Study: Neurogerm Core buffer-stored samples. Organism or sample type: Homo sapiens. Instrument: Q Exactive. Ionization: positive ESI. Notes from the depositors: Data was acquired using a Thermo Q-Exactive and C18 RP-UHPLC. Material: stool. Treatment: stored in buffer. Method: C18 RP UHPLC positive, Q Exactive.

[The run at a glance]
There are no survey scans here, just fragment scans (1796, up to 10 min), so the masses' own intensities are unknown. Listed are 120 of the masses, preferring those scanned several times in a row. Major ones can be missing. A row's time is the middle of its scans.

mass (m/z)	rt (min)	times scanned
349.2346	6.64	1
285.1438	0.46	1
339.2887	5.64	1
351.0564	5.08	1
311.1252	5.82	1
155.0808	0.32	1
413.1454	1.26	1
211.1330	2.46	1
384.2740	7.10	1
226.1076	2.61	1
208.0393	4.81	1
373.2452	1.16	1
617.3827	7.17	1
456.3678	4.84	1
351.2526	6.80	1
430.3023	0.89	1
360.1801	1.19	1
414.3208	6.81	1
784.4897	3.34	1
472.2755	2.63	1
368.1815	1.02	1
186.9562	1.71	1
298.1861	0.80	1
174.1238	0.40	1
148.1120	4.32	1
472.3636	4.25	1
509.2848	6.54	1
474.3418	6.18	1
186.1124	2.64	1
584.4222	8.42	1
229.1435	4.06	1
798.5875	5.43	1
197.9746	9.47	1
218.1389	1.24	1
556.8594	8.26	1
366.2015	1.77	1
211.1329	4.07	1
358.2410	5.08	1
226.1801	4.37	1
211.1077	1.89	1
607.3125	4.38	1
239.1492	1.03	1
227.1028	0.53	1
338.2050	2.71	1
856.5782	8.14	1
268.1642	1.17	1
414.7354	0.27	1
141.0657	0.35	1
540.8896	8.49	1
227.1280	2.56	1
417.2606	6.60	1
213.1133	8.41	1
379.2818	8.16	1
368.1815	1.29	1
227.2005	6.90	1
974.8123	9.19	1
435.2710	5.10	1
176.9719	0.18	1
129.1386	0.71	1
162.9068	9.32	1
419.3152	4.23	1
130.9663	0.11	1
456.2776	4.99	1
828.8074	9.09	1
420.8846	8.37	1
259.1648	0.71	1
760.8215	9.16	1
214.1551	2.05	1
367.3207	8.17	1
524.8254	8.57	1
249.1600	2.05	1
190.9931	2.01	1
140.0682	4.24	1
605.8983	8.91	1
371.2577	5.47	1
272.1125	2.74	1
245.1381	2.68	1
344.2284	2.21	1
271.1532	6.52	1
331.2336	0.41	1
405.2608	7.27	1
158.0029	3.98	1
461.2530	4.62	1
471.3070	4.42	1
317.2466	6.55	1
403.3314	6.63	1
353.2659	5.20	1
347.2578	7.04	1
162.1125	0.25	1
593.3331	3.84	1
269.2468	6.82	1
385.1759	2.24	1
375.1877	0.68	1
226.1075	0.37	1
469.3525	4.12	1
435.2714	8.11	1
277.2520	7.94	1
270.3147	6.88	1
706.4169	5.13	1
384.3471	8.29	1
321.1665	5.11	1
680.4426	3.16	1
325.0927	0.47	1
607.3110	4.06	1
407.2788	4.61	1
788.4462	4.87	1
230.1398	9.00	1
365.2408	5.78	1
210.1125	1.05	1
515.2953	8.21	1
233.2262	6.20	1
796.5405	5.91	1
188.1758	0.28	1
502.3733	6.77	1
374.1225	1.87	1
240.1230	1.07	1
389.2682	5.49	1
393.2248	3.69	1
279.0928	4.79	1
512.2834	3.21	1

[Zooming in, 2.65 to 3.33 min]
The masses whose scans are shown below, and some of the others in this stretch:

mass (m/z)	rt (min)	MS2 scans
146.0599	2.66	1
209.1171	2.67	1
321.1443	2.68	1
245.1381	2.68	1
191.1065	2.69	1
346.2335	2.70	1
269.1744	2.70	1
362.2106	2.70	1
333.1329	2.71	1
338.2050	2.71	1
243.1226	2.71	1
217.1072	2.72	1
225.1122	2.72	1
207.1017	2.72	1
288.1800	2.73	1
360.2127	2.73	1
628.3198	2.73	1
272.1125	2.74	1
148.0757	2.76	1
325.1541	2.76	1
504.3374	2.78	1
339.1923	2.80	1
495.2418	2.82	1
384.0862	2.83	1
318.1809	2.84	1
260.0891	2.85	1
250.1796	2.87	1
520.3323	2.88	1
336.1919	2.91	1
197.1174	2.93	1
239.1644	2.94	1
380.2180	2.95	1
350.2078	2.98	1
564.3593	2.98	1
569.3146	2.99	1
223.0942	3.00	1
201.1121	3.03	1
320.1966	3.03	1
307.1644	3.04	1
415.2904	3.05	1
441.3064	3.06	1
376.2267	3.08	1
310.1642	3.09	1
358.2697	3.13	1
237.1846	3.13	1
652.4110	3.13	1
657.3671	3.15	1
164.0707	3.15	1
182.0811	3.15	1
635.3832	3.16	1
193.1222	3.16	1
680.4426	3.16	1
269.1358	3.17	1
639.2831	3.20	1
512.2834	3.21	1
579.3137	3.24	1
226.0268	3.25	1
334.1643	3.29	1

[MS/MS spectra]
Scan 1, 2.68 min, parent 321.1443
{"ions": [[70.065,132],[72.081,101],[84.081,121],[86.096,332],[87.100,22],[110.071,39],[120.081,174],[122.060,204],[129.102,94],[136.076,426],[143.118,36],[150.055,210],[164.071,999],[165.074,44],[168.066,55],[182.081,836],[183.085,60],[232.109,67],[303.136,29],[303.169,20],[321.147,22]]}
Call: Tentative composition C16H21N2O5+. This scan alone may not settle the call.
Peak assignments:
- m/z 70.065 C4H8N+
- m/z 72.081 C4H10N+
- m/z 84.081 C5H10N+
- m/z 86.096 C5H12N+
- m/z 120.081 C8H10N+
- m/z 122.060 C7H8NO+
- m/z 129.102 C6H13N2O+
- m/z 136.076 C8H10NO+
- m/z 150.055 C8H8NO2+
- m/z 164.071 C9H10NO2+
- m/z 168.066 C8H10NO3+
- m/z 182.081 C9H12NO3+
- m/z 321.147 C16H21N2O5+ precursor

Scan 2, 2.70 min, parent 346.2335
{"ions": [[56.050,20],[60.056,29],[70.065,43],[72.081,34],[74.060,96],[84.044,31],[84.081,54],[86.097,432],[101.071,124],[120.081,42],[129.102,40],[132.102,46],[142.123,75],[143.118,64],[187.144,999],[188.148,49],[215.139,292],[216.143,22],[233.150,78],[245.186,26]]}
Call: Likely formula C16H31N3O5 ([M+H]+, ion C16H32N3O5+). Class: Polypeptides.
Peak assignments:
- m/z 70.065 C4H8N+
- m/z 74.060 C3H8NO+
- m/z 84.081 C5H10N+
- m/z 86.097 C5H12N+
- m/z 101.071 C4H9N2O+
- m/z 120.081 C8H10N+
- m/z 129.102 C6H13N2O+
- m/z 132.102 C6H14NO2+
- m/z 142.123 C8H16NO+
- m/z 143.118 C7H15N2O+
- m/z 187.144 C9H19N2O2+
- m/z 215.139 C10H19N2O3+
- m/z 233.150 C10H21N2O4+
Candidates for C16H31N3O5 [M+H]+, with the chance of each:
- Thr-Ile-Ile, CCC(C)C(NC(=O)C(NC(=O)C(N)C(C)O)C(C)CC)C(=O)O (0.13)
- Thr-Ile-Leu, CCC(C)C(NC(=O)C(N)C(C)O)C(=O)NC(CC(C)C)C(=O)O (0.07)
- Thr-Leu-Ile, CCC(C)C(NC(=O)C(CC(C)C)NC(=O)C(N)C(C)O)C(=O)O (0.05)
- none of these (0.75)

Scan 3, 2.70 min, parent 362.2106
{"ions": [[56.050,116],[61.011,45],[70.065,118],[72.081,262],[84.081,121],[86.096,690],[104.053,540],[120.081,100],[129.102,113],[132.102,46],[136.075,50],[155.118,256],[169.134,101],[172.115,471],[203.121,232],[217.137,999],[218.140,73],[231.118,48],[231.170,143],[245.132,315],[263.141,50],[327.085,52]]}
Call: Likely formula C16H31N3O4S ([M+H]+, ion C16H32N3O4S+).
Peak assignments:
- m/z 56.050 C3H6N+
- m/z 61.011 C2H5S+
- m/z 70.065 C4H8N+
- m/z 72.081 C4H10N+
- m/z 84.081 C5H10N+
- m/z 86.096 C5H12N+
- m/z 104.053 C4H10NS+
- m/z 120.081 C8H10N+
- m/z 129.102 C6H13N2O+
- m/z 132.102 C6H14NO2+
- m/z 136.075 C8H10NO+
- m/z 155.118 C8H15N2O+
- m/z 169.134 C9H17N2O+
- m/z 172.115 C9H18NS+
- m/z 203.121 C9H19N2OS+
- m/z 217.137 C10H21N2OS+
- m/z 231.170 C11H23N2O3+
- m/z 245.132 C11H21N2O2S+
Candidates for C16H31N3O4S [M+H]+, with the chance of each:
- Met-Ile-Val, CCC(C)C(NC(=O)C(N)CCSC)C(=O)NC(C(=O)O)C(C)C (0.11)
- Met-Leu-Val, CSCCC(N)C(=O)NC(CC(C)C)C(=O)NC(C(=O)O)C(C)C (0.09)
- none of these (0.80)

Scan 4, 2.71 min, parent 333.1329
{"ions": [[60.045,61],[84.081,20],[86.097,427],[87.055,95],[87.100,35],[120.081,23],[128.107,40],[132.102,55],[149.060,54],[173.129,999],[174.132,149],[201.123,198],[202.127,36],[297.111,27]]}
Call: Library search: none. No formula scored well. Small ions: 87.055 C3H7N2O+, 86.097 C5H12N+, 60.045 C2H6NO+. Commonly read as 86.097 (leucine or isoleucine immonium), though other structures fit.

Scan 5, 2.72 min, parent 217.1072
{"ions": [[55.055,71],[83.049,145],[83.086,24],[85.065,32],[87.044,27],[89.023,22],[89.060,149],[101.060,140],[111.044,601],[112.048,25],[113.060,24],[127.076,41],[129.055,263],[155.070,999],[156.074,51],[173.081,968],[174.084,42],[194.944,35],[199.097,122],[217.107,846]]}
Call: Tentatively Lactone G (AA-DEG), O=C1CCCCC(=O)OCCOCCO1 or a related isomer (C10H16O5, [M+H]+).
Peak assignments:
- m/z 55.055 C4H7+
- m/z 83.049 C5H7O+
- m/z 89.060 C4H9O2+
- m/z 101.060 C5H9O2+
- m/z 111.044 C6H7O2+
- m/z 127.076 C7H11O2+ (loss of C3H6O3)
- m/z 129.055 C6H9O3+ (loss of C4H8O2)
- m/z 155.070 C8H11O3+ (loss of C2H6O2)
- m/z 173.081 C8H13O4+ (loss of C2H4O)
- m/z 199.097 C10H15O4+ (loss of H2O)
- m/z 217.107 C10H17O5+ precursor
Candidates for C10H16O5 [M+H]+, with the chance of each:
- Lactone G (AA-DEG), O=C1CCCCC(=O)OCCOCCO1 (0.46)
- none of these (0.54)

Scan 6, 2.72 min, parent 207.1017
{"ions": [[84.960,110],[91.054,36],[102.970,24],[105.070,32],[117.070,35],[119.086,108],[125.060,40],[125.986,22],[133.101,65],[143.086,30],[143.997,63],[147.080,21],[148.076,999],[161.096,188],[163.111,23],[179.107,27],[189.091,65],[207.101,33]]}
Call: Ion formula C12H15O3+; adduct and structure open. Some main peaks are unassigned, so the spectrum may be mixed.

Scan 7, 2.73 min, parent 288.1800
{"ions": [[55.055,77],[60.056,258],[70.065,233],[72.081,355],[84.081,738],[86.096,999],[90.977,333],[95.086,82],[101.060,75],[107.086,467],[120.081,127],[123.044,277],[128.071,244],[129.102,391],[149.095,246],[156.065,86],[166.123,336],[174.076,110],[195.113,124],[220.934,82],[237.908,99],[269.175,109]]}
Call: Tentative composition C14H26NO5+.
Peak assignments:
- m/z 55.055 C4H7+
- m/z 70.065 C4H8N+
- m/z 72.081 C4H10N+
- m/z 84.081 C5H10N+
- m/z 86.096 C5H12N+
- m/z 95.086 C7H11+
- m/z 101.060 C5H9O2+
- m/z 107.086 C8H11+
- m/z 120.081 C8H10N+
- m/z 123.044 C7H7O2+
- m/z 128.071 C6H10NO2+
- m/z 149.095 C10H13O+
- m/z 156.065 C7H10NO3+
- m/z 166.123 C10H16NO+
- m/z 174.076 C7H12NO4+
Candidates for C14H25NO5 [M+H]+, with the chance of each:
- CC(C)(C)OC(=O)N1CCCC(C(=O)OCCCO)C1 (in silico) (0.11)
- none of these (0.89)

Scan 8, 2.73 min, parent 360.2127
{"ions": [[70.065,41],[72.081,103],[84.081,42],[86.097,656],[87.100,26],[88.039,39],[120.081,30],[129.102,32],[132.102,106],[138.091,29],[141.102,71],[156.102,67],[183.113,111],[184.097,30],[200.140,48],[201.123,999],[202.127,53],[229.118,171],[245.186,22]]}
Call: Likely formula C16H29N3O6 ([M+H]+, ion C16H30N3O6+). Class: Polypeptides.
Peak assignments:
- m/z 70.065 C4H8N+
- m/z 72.081 C4H10N+
- m/z 84.081 C5H10N+
- m/z 86.097 C5H12N+
- m/z 132.102 C6H14NO2+
- m/z 141.102 C7H13N2O+
- m/z 156.102 C8H14NO2+
- m/z 183.113 C9H15N2O2+
- m/z 200.140 C9H18N3O2+
- m/z 201.123 C9H17N2O3+
- m/z 229.118 C10H17N2O4+
Candidates for C16H29N3O6 [M+H]+, with the chance of each:
- Asp-Ile-Ile, CCC(C)C(NC(=O)C(NC(=O)C(N)CC(=O)O)C(C)CC)C(=O)O (0.11)
- Asp-Leu-Ile, CCC(C)C(NC(=O)C(CC(C)C)NC(=O)C(N)CC(=O)O)C(=O)O (0.08)
- Asp-Leu-Leu, CC(C)CC(NC(=O)C(CC(C)C)NC(=O)C(N)CC(=O)O)C(=O)O (0.07)
- Asp-Ile-Leu, CCC(C)C(NC(=O)C(N)CC(=O)O)C(=O)NC(CC(C)C)C(=O)O (0.07)
- none of these (0.67)

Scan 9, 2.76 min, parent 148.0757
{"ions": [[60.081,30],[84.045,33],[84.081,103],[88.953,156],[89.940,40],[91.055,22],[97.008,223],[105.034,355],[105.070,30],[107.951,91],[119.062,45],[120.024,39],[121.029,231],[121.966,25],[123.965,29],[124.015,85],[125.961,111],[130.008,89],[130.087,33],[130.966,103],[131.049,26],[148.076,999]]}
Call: Ion formula C9H10NO+; adduct and structure open.

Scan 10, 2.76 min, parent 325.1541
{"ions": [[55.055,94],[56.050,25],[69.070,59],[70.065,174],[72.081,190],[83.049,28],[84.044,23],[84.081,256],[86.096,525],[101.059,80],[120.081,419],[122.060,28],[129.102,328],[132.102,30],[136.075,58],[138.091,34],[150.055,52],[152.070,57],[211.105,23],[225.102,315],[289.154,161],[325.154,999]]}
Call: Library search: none. Tentative formulas, best first: C19H21N2O3+, score 0.72. Top candidate: [M+H]+ of C19H20N2O3. Assuming C19H21N2O3+: assigned product ions: 225.102 C14H13N2O+, 152.070 C8H10NO2+, 150.055 C8H8NO2+, 138.091 C8H12NO+, 136.075 C8H10NO+, 132.102 C6H14NO2+, 129.102 C6H13N2O+, 122.060 C7H8NO+, 120.081 C8H10N+, 101.059 C5H9O2+, 86.096 C5H12N+, 84.081 C5H10N+, 84.044 C4H6NO+, 83.049 C5H7O+, 72.081 C4H10N+, 70.065 C4H8N+, 69.070 C5H9+, 56.050 C3H6N+, 55.055 C4H7+.

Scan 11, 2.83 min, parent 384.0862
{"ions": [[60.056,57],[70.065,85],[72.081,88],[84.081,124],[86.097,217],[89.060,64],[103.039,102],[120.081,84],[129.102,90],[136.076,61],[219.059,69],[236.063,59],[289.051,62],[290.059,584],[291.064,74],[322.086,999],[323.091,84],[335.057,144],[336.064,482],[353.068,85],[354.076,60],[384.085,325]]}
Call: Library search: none. Tentative formulas, best first: C23H14NO5+, score 0.80; C15H18N3O7S+, score 0.20. Assuming C23H14NO5+: peaks explained: 354.076 C22H12NO4+, 322.086 C22H12NO2+.

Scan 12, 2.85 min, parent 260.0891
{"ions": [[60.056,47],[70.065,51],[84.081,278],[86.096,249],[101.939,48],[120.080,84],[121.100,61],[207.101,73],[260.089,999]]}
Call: Likely formula C12H15NO4 ([M+Na]+, ion C12H15NNaO4+). Another ion of the same compound would help confirm this.
Peak assignments:
- m/z 70.065 C4H8N+
- m/z 84.081 C5H10N+
- m/z 86.096 C5H12N+
- m/z 120.080 C8H10N+
- m/z 121.100 C9H13+
- m/z 207.101 C12H15O3+ (loss of NNaO)
- m/z 260.089 C12H15NNaO4+ precursor

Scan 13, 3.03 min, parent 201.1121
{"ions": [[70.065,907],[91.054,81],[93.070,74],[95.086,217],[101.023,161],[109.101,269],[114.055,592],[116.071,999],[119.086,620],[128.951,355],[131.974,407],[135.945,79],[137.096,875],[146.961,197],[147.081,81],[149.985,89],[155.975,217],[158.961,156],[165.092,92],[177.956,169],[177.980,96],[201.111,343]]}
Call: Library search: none. No formula scored well. Precursor loses CH2O2 + H2O to 137.096. Small ions: 137.096 C9H13O+, 109.101 C8H13+, 101.023 C4H5O3+, 95.086 C7H11+, 93.070 C7H9+, 70.065 C4H8N+. Commonly read as 70.065 (proline immonium), though other structures fit.

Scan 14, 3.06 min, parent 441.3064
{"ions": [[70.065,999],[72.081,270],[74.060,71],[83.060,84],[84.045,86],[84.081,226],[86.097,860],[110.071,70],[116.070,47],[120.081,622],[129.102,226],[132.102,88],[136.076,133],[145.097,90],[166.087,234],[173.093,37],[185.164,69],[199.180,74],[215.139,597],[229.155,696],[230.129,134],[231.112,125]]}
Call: Likely formula C22H40N4O5 ([M+H]+, ion C22H41N4O5+).
Peak assignments:
- m/z 70.065 C4H8N+
- m/z 72.081 C4H10N+
- m/z 74.060 C3H8NO+
- m/z 83.060 C4H7N2+
- m/z 84.045 C4H6NO+
- m/z 84.081 C5H10N+
- m/z 86.097 C5H12N+
- m/z 110.071 C5H8N3+
- m/z 116.070 C5H10NO2+
- m/z 120.081 C8H10N+
- m/z 129.102 C6H13N2O+
- m/z 132.102 C6H14NO2+
- m/z 136.076 C8H10NO+
- m/z 145.097 C6H13N2O2+
- m/z 166.087 C9H12NO2+
- m/z 185.164 C10H21N2O+
- m/z 199.180 C11H23N2O+
- m/z 215.139 C10H19N2O3+
- m/z 229.155 C11H21N2O3+
- m/z 230.129 C13H16N3O+
- m/z 231.112 C13H15N2O2+

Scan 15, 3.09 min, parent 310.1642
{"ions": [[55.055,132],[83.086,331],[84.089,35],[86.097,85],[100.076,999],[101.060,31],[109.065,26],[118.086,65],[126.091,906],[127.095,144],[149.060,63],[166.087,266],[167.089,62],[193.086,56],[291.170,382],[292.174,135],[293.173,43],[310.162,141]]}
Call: Ion formula C16H24NO5+; adduct and structure open.
Peak assignments:
- m/z 55.055 C4H7+
- m/z 83.086 C6H11+
- m/z 86.097 C5H12N+
- m/z 100.076 C5H10NO+
- m/z 118.086 C5H12NO2+
- m/z 126.091 C7H12NO+
- m/z 149.060 C9H9O2+
- m/z 166.087 C9H12NO2+
- m/z 193.086 C11H13O3+
- m/z 310.162 C16H24NO5+ precursor

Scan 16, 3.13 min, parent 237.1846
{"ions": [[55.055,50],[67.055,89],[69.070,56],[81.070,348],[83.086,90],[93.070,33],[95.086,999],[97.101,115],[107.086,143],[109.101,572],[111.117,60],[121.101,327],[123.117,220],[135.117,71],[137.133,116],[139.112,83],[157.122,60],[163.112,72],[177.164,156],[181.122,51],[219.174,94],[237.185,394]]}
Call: Likely formula C15H24O2 ([M+H]+, ion C15H25O2+).
Peak assignments:
- m/z 55.055 C4H7+
- m/z 67.055 C5H7+
- m/z 69.070 C5H9+
- m/z 81.070 C6H9+
- m/z 83.086 C6H11+
- m/z 95.086 C7H11+
- m/z 97.101 C7H13+
- m/z 107.086 C8H11+
- m/z 109.101 C8H13+
- m/z 111.117 C8H15+
- m/z 121.101 C9H13+
- m/z 123.117 C9H15+
- m/z 135.117 C10H15+
- m/z 137.133 C10H17+
- m/z 139.112 C9H15O+ (loss of C6H10O)
- m/z 157.122 C9H17O2+ (loss of C6H8)
- m/z 163.112 C11H15O+ (loss of C4H10O)
- m/z 177.164 C13H21+ (loss of C2H4O2)
- m/z 181.122 C11H17O2+ (loss of C4H8)
- m/z 219.174 C15H23O+ (loss of H2O)
- m/z 237.185 C15H25O2+ precursor

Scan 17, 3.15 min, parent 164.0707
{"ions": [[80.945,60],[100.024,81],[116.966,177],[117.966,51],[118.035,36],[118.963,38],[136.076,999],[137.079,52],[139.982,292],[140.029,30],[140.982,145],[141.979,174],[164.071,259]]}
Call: Ion formula C9H10NO2+; adduct and structure open. Another ion of the same compound would help confirm this.
Peak assignments:
- m/z 136.076 C8H10NO+ (loss of CO)
- m/z 164.071 C9H10NO2+ precursor

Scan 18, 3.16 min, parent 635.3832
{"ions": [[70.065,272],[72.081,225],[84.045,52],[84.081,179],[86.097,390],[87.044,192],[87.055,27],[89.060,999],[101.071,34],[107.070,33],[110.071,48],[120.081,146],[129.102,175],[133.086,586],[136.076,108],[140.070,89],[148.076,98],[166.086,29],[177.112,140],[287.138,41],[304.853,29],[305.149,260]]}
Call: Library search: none. No formula scored well. Small ions: 120.081 C8H10N+, 89.060 C4H9O2+, 87.044 C4H7O2+, 86.097 C5H12N+, 84.081 C5H10N+, 84.045 C4H6NO+, 72.081 C4H10N+, 70.065 C4H8N+. Commonly read as 89.060 (polyethylene glycol unit), 86.097 (leucine or isoleucine immonium), 84.081 (lysine or pipecolate immonium), though other structures fit.

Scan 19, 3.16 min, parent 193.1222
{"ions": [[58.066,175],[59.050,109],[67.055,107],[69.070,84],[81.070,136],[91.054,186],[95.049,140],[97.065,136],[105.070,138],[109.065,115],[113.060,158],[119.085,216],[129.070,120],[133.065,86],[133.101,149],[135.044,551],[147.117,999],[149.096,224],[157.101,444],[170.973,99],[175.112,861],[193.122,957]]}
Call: Ion formula C12H17O2+; adduct and structure open.
Peak assignments:
- m/z 59.050 C3H7O+
- m/z 67.055 C5H7+
- m/z 69.070 C5H9+
- m/z 81.070 C6H9+
- m/z 91.054 C7H7+
- m/z 95.049 C6H7O+ (loss of C6H10O)
- m/z 97.065 C6H9O+ (loss of C6H8O)
- m/z 105.070 C8H9+ (loss of C4H8O2)
- m/z 109.065 C7H9O+ (loss of C5H8O)
- m/z 113.060 C6H9O2+ (loss of C6H8)
- m/z 119.085 C9H11+ (loss of C3H6O2)
- m/z 129.070 C10H9+
- m/z 133.065 C9H9O+ (loss of C3H8O)
- m/z 133.101 C10H13+ (loss of C2H4O2)
- m/z 135.044 C8H7O2+ (loss of C4H10)
- m/z 147.117 C11H15+ (loss of CH2O2)
- m/z 149.096 C10H13O+ (loss of C2H4O)
- m/z 157.101 C12H13+ (loss of 2 H2O)
- m/z 175.112 C12H15O+ (loss of H2O)
- m/z 193.122 C12H17O2+ precursor

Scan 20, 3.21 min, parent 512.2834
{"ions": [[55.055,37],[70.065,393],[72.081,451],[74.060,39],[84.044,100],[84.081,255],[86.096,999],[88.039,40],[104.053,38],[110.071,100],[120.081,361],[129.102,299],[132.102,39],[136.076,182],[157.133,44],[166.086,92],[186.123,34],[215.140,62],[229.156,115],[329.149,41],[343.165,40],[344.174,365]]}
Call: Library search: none. No formula scored well. Small ions: 136.076 C8H10NO+, 120.081 C8H10N+, 86.096 C5H12N+, 84.081 C5H10N+, 84.044 C4H6NO+, 72.081 C4H10N+, 70.065 C4H8N+. Commonly read as 136.076 (tyrosine immonium), 120.081 (phenylalanine immonium), 86.096 (leucine or isoleucine immonium), though other structures fit.

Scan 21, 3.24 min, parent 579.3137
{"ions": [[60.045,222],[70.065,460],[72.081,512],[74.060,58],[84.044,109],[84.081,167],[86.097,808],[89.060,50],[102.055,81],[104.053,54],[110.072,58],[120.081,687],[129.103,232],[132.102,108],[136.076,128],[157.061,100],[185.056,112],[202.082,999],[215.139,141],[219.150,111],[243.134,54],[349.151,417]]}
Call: Likely formula C27H42N6O8 ([M+H]+, ion C27H43N6O8+).
Peak assignments:
- m/z 60.045 C2H6NO+
- m/z 70.065 C4H8N+
- m/z 72.081 C4H10N+
- m/z 74.060 C3H8NO+
- m/z 84.044 C4H6NO+
- m/z 84.081 C5H10N+
- m/z 86.097 C5H12N+
- m/z 102.055 C4H8NO2+
- m/z 110.072 C5H8N3+
- m/z 120.081 C8H10N+
- m/z 129.103 C6H13N2O+
- m/z 132.102 C6H14NO2+
- m/z 136.076 C8H10NO+
- m/z 157.061 C6H9N2O3+
- m/z 202.082 C7H12N3O4+
- m/z 215.139 C10H19N2O3+
- m/z 219.150 C13H19N2O+
- m/z 243.134 C11H19N2O4+
- m/z 349.151 C16H21N4O5+

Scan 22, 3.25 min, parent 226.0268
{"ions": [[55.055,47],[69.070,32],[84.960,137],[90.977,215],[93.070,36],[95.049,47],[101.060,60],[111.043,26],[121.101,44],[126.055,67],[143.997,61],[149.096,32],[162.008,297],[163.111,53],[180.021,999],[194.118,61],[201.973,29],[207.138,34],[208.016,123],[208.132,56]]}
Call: Likely formula C10H8ClNO3 ([M+H]+, ion C10H9ClNO3+). Class: Indoles and derivatives.
Peak assignments:
- m/z 55.055 C4H7+
- m/z 95.049 C6H7O+
- m/z 126.055 C6H8NO2+ (loss of C4HClO)
- m/z 180.021 C9H7ClNO+ (loss of CH2O2)
- m/z 208.016 C10H7ClNO2+ (loss of H2O)

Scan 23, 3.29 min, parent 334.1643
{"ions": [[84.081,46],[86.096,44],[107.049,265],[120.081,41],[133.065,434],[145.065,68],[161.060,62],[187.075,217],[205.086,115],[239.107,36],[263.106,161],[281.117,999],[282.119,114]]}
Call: Likely formula C18H20O5 ([M+NH4]+, ion C18H24NO5+).
Peak assignments:
- m/z 107.049 C7H7O+
- m/z 133.065 C9H9O+
- m/z 145.065 C10H9O+
- m/z 161.060 C10H9O2+
- m/z 187.075 C12H11O2+
- m/z 205.086 C12H13O3+
- m/z 263.106 C18H15O2+
- m/z 281.117 C18H17O3+ (loss of 2 H2O + NH3)

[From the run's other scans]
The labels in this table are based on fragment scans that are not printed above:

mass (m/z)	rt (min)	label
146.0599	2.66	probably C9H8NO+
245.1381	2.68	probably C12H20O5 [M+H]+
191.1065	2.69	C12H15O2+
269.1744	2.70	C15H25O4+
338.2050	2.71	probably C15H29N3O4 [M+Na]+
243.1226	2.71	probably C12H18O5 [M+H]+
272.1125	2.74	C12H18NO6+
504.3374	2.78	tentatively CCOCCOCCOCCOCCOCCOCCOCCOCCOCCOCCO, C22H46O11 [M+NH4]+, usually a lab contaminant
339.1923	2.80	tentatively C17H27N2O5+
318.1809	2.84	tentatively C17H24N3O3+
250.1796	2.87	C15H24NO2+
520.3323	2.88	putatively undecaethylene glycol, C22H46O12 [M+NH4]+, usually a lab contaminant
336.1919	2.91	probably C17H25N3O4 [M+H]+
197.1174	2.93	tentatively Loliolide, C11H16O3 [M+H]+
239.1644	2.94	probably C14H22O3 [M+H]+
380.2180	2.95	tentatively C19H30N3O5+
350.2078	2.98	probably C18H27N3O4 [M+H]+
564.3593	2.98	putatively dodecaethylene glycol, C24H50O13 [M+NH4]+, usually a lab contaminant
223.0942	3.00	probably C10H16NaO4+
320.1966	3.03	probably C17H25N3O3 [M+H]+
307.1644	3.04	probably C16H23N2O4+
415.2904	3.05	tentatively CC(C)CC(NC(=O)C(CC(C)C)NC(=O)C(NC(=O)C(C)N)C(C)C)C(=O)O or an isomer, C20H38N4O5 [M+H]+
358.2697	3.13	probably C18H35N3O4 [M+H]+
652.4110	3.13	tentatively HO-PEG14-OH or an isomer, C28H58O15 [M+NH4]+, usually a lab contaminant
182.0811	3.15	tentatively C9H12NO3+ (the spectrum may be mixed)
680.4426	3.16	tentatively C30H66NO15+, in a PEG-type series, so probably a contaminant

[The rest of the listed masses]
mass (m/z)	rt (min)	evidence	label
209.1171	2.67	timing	probably [M+H-2H2O]+ of the molecule that gives 245.1381 (C12H20O5)
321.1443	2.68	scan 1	tentatively C16H21N2O5+
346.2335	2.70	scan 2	probably C16H31N3O5 [M+H]+
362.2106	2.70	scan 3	probably C16H31N3O4S [M+H]+
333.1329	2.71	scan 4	unknown
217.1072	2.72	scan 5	tentatively Lactone G (AA-DEG) or an isomer, C10H16O5 [M+H]+, usually a lab contaminant
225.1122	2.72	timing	probably [M+H-H2O]+ of the molecule that gives 243.1226 (C12H18O5)
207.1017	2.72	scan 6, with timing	probably [M+H-2H2O]+ of the molecule that gives 243.1226 (C12H18O5)
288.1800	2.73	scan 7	tentatively C14H26NO5+
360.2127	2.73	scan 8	probably C16H29N3O6 [M+H]+
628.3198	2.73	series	probably an ethoxylated polymer, one of a series 44.026 Da apart in neutral mass
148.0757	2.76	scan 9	probably C9H10NO+
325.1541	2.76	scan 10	unknown
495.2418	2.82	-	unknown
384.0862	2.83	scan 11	unknown
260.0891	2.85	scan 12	probably C12H15NO4 [M+Na]+
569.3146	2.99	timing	probably [M+Na]+ of the molecule that gives 564.3593 (putatively dodecaethylene glycol), usually a lab contaminant
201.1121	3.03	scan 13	unknown
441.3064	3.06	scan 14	probably C22H40N4O5 [M+H]+
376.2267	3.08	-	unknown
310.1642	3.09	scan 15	C16H24NO5+
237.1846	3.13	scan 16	probably C15H24O2 [M+H]+
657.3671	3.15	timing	probably [M+Na]+ of the molecule that gives 652.4110 (tentatively HO-PEG14-OH or an isomer), usually a lab contaminant
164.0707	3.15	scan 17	probably C9H10NO2+
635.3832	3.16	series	probably an ethoxylated polymer, one of a series 44.026 Da apart in neutral mass
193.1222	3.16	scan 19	C12H17O2+
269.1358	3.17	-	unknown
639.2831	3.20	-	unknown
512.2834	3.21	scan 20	unknown
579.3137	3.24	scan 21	probably C27H42N6O8 [M+H]+
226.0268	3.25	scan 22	probably C10H8ClNO3 [M+H]+
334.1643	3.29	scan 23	probably C18H20O5 [M+NH4]+

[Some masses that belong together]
- At 2.68 min, 2 masses probably come from one molecule, C12H20O5: 245.1381 [M+H]+ and 209.1171 [M+H-2H2O]+.
- At 2.71 min, 3 masses probably come from one molecule, C12H18O5: 243.1226 [M+H]+, 225.1122 [M+H-H2O]+ and 207.1017 [M+H-2H2O]+.
- At 2.98 min, 2 masses probably come from one molecule, putatively dodecaethylene glycol (C24H50O13), usually a lab contaminant: 564.3593 [M+NH4]+ and 569.3146 [M+Na]+.
- At 3.13 min, 2 masses probably come from one molecule, tentatively HO-PEG14-OH or an isomer (C28H58O15), usually a lab contaminant: 652.4110 [M+NH4]+ and 657.3671 [M+Na]+.